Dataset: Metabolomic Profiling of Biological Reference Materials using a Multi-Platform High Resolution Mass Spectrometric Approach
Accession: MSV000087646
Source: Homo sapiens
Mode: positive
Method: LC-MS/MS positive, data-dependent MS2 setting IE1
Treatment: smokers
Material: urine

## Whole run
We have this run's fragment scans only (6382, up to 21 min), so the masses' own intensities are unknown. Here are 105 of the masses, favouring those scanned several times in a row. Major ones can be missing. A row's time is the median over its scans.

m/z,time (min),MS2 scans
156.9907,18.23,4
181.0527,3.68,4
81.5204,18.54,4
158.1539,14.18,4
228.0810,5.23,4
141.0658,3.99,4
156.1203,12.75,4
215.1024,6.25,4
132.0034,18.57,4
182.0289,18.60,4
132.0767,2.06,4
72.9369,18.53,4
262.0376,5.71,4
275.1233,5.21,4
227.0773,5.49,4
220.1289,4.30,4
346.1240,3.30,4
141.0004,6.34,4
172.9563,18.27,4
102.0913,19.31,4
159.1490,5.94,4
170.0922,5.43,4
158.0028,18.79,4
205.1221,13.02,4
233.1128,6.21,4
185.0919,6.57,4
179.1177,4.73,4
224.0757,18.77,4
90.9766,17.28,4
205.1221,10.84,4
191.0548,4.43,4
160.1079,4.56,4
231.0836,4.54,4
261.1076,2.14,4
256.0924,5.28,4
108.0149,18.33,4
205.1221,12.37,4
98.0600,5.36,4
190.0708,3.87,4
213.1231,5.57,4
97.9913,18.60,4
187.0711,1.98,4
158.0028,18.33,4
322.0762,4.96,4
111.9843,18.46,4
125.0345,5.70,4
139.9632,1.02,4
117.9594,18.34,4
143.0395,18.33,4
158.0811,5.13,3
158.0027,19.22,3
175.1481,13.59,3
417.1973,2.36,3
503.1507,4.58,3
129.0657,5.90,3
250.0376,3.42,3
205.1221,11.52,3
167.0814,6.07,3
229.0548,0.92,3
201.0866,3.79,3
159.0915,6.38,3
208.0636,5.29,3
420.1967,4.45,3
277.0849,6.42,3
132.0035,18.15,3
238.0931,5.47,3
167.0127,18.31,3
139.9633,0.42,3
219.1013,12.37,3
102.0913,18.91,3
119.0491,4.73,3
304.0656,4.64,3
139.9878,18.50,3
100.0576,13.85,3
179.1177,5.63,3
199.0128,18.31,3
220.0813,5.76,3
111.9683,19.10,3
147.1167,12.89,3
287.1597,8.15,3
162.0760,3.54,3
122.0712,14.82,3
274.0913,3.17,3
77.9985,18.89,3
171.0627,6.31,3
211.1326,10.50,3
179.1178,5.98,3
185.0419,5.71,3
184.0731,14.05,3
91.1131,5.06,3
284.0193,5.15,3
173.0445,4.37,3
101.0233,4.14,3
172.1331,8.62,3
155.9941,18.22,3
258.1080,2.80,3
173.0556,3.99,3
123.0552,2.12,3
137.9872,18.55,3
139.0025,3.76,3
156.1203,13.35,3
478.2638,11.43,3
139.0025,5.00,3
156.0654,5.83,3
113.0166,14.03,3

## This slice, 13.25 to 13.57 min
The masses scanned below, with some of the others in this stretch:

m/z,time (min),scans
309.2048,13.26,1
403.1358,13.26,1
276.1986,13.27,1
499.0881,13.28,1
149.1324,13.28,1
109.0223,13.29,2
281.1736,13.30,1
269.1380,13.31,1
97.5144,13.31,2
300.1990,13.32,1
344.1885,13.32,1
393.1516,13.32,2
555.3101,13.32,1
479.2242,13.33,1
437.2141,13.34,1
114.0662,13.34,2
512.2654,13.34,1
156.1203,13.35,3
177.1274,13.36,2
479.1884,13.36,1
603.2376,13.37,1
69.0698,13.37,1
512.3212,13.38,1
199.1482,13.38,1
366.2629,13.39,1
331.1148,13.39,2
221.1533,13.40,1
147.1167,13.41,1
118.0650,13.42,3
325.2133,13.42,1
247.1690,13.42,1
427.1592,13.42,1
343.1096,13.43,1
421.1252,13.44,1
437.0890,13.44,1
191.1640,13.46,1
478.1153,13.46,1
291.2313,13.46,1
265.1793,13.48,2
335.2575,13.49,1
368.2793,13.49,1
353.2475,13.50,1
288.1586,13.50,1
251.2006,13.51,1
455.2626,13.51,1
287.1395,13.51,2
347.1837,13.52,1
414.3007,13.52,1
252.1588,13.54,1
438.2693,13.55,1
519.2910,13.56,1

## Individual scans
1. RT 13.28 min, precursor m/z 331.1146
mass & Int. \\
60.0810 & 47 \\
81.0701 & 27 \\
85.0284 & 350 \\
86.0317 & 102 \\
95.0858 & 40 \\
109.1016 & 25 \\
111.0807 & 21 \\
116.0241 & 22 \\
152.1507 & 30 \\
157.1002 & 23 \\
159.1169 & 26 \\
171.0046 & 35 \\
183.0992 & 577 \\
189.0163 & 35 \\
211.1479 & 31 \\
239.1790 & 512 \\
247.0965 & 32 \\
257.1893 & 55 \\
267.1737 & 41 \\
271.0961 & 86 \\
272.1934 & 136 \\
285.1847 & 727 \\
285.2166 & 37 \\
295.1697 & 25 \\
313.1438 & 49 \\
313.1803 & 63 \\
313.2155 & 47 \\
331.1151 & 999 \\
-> Best ion formula, uncertain: C16H20NaO6+. This ion alone may not settle the call.

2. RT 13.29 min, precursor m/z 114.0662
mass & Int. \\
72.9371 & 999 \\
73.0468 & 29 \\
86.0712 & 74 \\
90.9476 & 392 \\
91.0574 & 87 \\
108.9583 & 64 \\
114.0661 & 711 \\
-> Best ion formula, uncertain: C4H8N3O+. The call may need more than this one scan. Much of the strong signal is not assigned to this ion.

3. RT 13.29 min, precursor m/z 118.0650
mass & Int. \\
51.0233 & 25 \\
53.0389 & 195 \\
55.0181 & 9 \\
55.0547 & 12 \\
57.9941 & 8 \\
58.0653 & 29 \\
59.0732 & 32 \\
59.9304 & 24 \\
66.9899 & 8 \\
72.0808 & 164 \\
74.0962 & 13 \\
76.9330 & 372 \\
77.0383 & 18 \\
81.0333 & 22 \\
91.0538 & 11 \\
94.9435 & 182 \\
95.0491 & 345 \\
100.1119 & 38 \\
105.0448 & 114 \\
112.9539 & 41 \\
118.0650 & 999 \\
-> Composition C8H8N+; not identified further.

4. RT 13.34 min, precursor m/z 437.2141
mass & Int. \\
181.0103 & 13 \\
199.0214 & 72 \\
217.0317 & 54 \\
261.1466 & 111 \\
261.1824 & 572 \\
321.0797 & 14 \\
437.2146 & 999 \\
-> C21H34NaO8+; most likely C21H34O8 as [M+Na]+. No structure assigned. (p = 0.98).
Peak formulas, by exact mass: 199.0214 C6H8NaO6+; 217.0317 C6H10NaO7+; 261.1466 C14H22NaO3+; 261.1824 C15H26NaO2+; 437.2146 C21H34NaO8+ precursor

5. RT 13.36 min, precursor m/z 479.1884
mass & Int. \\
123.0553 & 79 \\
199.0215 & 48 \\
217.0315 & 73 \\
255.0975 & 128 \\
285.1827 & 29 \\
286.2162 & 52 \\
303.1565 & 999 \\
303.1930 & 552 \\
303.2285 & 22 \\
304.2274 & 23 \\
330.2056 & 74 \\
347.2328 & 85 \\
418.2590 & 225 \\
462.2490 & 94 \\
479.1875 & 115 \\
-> Best ion formula, uncertain: C22H32NaO10+. (p = 0.79).
Peak formulas, by exact mass: 199.0215 C6H8NaO6+; 217.0315 C6H10NaO7+; 303.1565 C16H24NaO4+; 303.1930 C17H28NaO3+; 479.1875 C22H32NaO10+ precursor

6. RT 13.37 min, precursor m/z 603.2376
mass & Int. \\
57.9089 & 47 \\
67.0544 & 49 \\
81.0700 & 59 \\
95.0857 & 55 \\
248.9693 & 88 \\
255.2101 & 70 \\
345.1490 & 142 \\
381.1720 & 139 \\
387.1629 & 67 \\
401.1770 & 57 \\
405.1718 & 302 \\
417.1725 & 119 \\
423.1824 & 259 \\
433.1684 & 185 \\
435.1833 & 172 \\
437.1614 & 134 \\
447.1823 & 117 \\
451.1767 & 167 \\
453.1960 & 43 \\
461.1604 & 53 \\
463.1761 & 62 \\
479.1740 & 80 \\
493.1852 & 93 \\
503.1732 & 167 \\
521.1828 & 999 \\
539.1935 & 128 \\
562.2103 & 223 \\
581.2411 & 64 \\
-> Low-mass fragments fit 95.0857 C7H11+, 81.0700 C6H9+. Formula: undetermined. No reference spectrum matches.

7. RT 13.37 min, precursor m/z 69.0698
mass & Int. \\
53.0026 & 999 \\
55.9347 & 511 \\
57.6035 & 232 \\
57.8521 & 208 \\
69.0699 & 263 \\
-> Best ion formula, uncertain: C5H9+.

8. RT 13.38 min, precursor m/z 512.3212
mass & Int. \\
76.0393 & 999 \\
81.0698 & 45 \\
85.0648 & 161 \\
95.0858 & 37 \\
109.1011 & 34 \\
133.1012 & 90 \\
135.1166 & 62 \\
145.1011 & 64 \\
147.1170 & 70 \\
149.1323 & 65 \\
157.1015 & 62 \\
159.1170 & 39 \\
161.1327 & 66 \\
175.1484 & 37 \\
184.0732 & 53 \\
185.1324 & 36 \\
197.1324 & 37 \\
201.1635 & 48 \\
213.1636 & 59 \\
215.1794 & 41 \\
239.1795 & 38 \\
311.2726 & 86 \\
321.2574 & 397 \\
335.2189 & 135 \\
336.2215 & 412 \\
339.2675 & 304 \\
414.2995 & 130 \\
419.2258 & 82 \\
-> Best ion formula, uncertain: C27H46NO8+. (p = 0.59).
Peak formulas, by exact mass: 76.0393 C2H6NO2+; 81.0698 C6H9+; 85.0648 C5H9O+; 133.1012 C10H13+; 135.1166 C10H15+; 145.1011 C11H13+; 147.1170 C11H15+; 149.1323 C11H17+; 157.1015 C12H13+; 161.1327 C12H17+; 201.1635 C15H21+; 213.1636 C16H21+; 215.1794 C16H23+; 311.2726 C23H35+; 321.2574 C24H33+; 339.2675 C24H35O+; 414.2995 C26H40NO3+

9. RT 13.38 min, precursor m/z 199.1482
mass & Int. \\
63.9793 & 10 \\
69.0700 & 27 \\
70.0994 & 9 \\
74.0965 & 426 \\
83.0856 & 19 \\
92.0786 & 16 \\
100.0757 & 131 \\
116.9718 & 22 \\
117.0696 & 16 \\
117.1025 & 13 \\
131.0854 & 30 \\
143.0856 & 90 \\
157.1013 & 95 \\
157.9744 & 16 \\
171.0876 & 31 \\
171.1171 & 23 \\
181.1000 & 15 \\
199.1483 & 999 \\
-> Best ion formula, uncertain: C15H19+.

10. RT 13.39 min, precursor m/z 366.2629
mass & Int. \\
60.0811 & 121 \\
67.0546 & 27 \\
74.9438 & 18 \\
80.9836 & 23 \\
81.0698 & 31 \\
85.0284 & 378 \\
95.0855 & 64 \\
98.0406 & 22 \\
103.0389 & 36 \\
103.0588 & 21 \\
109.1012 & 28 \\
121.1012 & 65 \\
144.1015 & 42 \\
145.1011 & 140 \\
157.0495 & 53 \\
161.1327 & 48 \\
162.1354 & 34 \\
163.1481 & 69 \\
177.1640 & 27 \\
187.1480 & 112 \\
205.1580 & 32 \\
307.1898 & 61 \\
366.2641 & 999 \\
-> CAR 14:3, C21H35NO4, [M+H]+; acylcarnitine by its class-specific fragments.
Peak formulas, by exact mass: 60.0811 C3H10N+; 67.0546 C5H7+; 81.0698 C6H9+; 85.0284 C4H5O2+; 95.0855 C7H11+; 103.0389 C4H7O3+; 109.1012 C8H13+; 121.1012 C9H13+; 144.1015 C7H14NO2+; 145.1011 C11H13+; 157.0495 C7H9O4+; 161.1327 C12H17+; 163.1481 C12H19+; 177.1640 C13H21+; 187.1480 C14H19+; 205.1580 C14H21O+; 307.1898 C18H27O4+; 366.2641 C21H36NO4+ precursor

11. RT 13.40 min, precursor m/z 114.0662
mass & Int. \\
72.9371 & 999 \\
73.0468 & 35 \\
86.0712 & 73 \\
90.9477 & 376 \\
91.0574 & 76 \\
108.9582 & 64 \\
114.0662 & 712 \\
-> Best ion formula, uncertain: C4H8N3O+. The call may need more than this one scan. Much of the strong signal is not assigned to this ion.

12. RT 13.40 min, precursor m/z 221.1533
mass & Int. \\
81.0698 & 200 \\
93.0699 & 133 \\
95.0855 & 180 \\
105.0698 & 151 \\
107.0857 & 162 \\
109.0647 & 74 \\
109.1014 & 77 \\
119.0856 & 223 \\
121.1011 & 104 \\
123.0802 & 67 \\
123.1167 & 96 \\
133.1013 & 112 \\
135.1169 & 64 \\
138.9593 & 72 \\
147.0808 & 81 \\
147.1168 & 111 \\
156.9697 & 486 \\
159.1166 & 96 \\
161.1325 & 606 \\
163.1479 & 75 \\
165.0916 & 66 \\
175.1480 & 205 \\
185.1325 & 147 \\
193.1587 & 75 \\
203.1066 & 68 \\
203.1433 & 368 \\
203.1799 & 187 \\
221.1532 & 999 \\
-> Composition C14H21O2+; not identified further. (p = 1.00).
Peak formulas, by exact mass: 81.0698 C6H9+; 93.0699 C7H9+; 95.0855 C7H11+; 105.0698 C8H9+; 107.0857 C8H11+; 109.0647 C7H9O+; 109.1014 C8H13+; 119.0856 C9H11+; 121.1011 C9H13+; 123.0802 C8H11O+; 123.1167 C9H15+; 133.1013 C10H13+; 135.1169 C10H15+; 147.0808 C10H11O+; 147.1168 C11H15+; 159.1166 C12H15+; 161.1325 C12H17+; 163.1479 C12H19+; 165.0916 C10H13O2+; 175.1480 C13H19+; 185.1325 C14H17+; 193.1587 C13H21O+; 203.1433 C14H19O+; 221.1532 C14H21O2+ precursor

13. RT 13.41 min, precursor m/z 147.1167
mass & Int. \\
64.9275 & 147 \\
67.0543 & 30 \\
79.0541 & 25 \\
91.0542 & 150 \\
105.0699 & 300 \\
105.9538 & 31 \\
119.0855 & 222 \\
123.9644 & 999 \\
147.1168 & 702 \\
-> Best ion formula, uncertain: C11H15+.

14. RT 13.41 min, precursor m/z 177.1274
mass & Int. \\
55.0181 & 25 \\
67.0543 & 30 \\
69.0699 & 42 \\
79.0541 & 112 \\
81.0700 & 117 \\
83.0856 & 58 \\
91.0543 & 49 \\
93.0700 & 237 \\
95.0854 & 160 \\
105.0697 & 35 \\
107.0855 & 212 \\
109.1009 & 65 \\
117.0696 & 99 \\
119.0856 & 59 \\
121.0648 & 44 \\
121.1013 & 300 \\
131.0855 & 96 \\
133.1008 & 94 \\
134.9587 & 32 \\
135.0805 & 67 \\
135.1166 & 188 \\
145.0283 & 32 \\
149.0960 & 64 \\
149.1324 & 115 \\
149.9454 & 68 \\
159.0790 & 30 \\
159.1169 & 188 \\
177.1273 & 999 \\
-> Composition C12H17O+; not identified further. (p = 1.00).
Peak formulas, by exact mass: 55.0181 C3H3O+; 67.0543 C5H7+; 69.0699 C5H9+; 79.0541 C6H7+; 81.0700 C6H9+; 83.0856 C6H11+; 91.0543 C7H7+; 93.0700 C7H9+; 95.0854 C7H11+; 105.0697 C8H9+; 107.0855 C8H11+; 109.1009 C8H13+; 117.0696 C9H9+; 119.0856 C9H11+; 121.0648 C8H9O+; 121.1013 C9H13+; 131.0855 C10H11+; 133.1008 C10H13+; 135.0805 C9H11O+; 135.1166 C10H15+; 149.0960 C10H13O+; 149.1324 C11H17+; 159.1169 C12H15+; 177.1273 C12H17O+ precursor

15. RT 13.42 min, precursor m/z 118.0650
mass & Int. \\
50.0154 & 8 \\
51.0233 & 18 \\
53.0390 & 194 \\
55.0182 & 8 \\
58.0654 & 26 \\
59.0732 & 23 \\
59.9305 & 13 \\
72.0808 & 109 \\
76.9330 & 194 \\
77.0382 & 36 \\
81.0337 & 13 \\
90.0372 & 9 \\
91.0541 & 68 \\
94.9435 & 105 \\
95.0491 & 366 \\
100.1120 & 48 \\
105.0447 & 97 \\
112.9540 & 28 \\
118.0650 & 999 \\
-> Composition C8H8N+; not identified further.

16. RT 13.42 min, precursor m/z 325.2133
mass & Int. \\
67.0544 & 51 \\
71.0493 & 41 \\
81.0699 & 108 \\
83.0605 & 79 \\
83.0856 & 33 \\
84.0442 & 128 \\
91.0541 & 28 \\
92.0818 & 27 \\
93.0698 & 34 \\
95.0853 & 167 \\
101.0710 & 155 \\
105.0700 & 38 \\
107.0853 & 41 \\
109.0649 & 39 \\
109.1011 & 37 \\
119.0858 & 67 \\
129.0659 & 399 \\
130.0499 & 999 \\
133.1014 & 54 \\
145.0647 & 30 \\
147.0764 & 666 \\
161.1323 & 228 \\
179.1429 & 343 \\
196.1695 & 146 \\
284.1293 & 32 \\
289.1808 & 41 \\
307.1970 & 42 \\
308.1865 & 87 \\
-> C17H29N2O4+; most likely C17H28N2O4 as [M+H]+. No structure assigned. (p = 0.86). Class: Carboxylic acids and derivatives.
Peak formulas, by exact mass: 67.0544 C5H7+; 71.0493 C4H7O+; 81.0699 C6H9+; 83.0605 C4H7N2+; 84.0442 C4H6NO+; 95.0853 C7H11+; 101.0710 C4H9N2O+; 107.0853 C8H11+; 119.0858 C9H11+; 129.0659 C5H9N2O2+; 130.0499 C5H8NO3+; 133.1014 C10H13+; 147.0764 C5H11N2O3+; 161.1323 C12H17+; 179.1429 C12H19O+; 196.1695 C12H22NO+; 308.1865 C17H26NO4+

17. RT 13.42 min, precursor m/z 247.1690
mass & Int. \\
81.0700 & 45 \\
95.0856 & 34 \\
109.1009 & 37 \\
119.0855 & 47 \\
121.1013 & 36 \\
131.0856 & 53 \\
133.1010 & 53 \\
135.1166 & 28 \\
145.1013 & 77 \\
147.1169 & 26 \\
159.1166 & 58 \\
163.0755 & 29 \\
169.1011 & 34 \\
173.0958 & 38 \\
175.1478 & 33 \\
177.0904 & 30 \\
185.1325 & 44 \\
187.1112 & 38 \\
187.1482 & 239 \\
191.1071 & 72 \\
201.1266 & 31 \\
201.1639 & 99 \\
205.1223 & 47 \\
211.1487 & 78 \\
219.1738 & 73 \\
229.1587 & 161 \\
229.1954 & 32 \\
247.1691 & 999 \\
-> Composition C16H23O2+; not identified further. (p = 0.99).
Peak formulas, by exact mass: 81.0700 C6H9+; 95.0856 C7H11+; 109.1009 C8H13+; 119.0855 C9H11+; 121.1013 C9H13+; 131.0856 C10H11+; 133.1010 C10H13+; 135.1166 C10H15+; 145.1013 C11H13+; 147.1169 C11H15+; 159.1166 C12H15+; 163.0755 C10H11O2+; 169.1011 C13H13+; 173.0958 C12H13O+; 175.1478 C13H19+; 177.0904 C11H13O2+; 185.1325 C14H17+; 187.1112 C13H15O+; 187.1482 C14H19+; 191.1071 C12H15O2+; 201.1266 C14H17O+; 201.1639 C15H21+; 205.1223 C13H17O2+; 211.1487 C16H19+; 219.1738 C15H23O+; 229.1587 C16H21O+; 247.1691 C16H23O2+ precursor

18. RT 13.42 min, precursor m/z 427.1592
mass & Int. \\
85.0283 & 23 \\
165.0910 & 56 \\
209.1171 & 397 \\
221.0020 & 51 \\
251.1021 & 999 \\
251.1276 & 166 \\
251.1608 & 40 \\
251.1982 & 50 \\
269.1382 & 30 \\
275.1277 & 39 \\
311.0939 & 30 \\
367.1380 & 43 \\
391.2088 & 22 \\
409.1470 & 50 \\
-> Composition C20H27O10+; not identified further. This scan alone may not settle the call. Much of the strong signal is not assigned to this ion.

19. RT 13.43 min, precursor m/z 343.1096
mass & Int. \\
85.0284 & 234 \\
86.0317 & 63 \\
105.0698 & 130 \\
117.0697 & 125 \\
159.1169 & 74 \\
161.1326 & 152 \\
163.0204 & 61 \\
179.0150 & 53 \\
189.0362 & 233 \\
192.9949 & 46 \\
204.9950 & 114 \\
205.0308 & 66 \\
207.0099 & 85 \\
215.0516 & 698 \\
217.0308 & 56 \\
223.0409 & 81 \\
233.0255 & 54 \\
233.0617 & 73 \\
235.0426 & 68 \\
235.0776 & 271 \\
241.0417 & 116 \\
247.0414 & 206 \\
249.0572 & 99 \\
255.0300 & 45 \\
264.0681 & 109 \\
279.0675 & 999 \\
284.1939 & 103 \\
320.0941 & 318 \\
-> Reads as iron adduct ion (FeC17H23N2O2+). (p = 0.78)

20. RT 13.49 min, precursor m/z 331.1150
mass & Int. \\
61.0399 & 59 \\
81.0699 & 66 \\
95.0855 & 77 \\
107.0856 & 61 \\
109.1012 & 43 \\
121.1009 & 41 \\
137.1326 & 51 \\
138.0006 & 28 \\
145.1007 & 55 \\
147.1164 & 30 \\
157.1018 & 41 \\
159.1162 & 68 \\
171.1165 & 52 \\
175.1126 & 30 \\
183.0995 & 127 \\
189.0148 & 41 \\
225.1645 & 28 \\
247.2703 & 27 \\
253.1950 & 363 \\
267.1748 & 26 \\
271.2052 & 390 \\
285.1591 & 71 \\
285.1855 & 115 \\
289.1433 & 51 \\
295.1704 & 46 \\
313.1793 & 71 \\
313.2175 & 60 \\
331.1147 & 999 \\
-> Composition C16H20NaO6+; not identified further. This ion alone may not settle the call.

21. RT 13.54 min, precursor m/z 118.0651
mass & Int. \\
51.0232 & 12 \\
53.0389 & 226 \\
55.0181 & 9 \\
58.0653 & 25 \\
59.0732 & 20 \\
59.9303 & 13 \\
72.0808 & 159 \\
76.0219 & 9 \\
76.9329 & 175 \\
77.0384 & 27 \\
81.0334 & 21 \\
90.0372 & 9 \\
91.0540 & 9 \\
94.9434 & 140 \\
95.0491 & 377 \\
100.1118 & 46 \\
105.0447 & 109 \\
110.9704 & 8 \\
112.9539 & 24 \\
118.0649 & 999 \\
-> Composition C8H8N+; not identified further.

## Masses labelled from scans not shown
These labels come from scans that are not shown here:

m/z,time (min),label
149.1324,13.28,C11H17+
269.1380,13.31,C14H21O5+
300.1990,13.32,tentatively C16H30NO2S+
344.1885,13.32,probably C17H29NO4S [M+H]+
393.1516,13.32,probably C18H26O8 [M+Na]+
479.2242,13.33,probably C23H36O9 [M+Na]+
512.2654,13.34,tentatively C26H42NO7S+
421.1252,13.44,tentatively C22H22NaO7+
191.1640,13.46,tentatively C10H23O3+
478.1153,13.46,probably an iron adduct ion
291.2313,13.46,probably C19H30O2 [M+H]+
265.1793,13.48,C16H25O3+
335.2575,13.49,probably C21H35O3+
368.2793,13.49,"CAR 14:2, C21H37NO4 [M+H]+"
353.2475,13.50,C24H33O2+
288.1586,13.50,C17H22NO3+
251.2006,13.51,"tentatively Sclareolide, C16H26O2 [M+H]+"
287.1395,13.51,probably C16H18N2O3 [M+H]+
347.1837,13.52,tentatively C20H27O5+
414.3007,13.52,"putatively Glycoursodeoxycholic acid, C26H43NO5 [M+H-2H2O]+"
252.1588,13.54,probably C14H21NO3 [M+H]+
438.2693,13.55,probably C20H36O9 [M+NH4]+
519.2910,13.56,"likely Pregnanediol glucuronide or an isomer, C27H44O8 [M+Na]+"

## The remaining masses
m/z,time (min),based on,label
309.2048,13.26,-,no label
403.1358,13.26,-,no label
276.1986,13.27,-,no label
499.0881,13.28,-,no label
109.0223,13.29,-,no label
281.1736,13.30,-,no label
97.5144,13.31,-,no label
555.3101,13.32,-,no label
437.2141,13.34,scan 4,probably C21H34O8 [M+Na]+
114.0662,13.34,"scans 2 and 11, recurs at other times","tentatively C4H8N3O+ (the spectrum may be mixed) (perhaps background, or a peak's tail)"
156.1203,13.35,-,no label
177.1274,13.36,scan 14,C12H17O+
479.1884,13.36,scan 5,tentatively C22H32NaO10+
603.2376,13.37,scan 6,no label
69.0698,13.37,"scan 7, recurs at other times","tentatively C5H9+ (perhaps background, or a peak's tail)"
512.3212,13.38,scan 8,tentatively C27H46NO8+
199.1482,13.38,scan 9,tentatively C15H19+
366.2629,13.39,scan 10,"CAR 14:3, C21H35NO4 [M+H]+"
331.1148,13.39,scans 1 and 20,tentatively C16H20NaO6+
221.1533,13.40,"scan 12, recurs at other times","C14H21O2+ (perhaps background, or a peak's tail)"
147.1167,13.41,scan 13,tentatively C11H15+
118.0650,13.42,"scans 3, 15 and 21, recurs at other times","probably C8H8N+ (perhaps background, or a peak's tail)"
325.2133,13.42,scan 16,probably C17H28N2O4 [M+H]+
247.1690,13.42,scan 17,C16H23O2+
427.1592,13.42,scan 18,probably C20H27O10+ (the spectrum may be mixed)
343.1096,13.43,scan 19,probably an iron adduct ion
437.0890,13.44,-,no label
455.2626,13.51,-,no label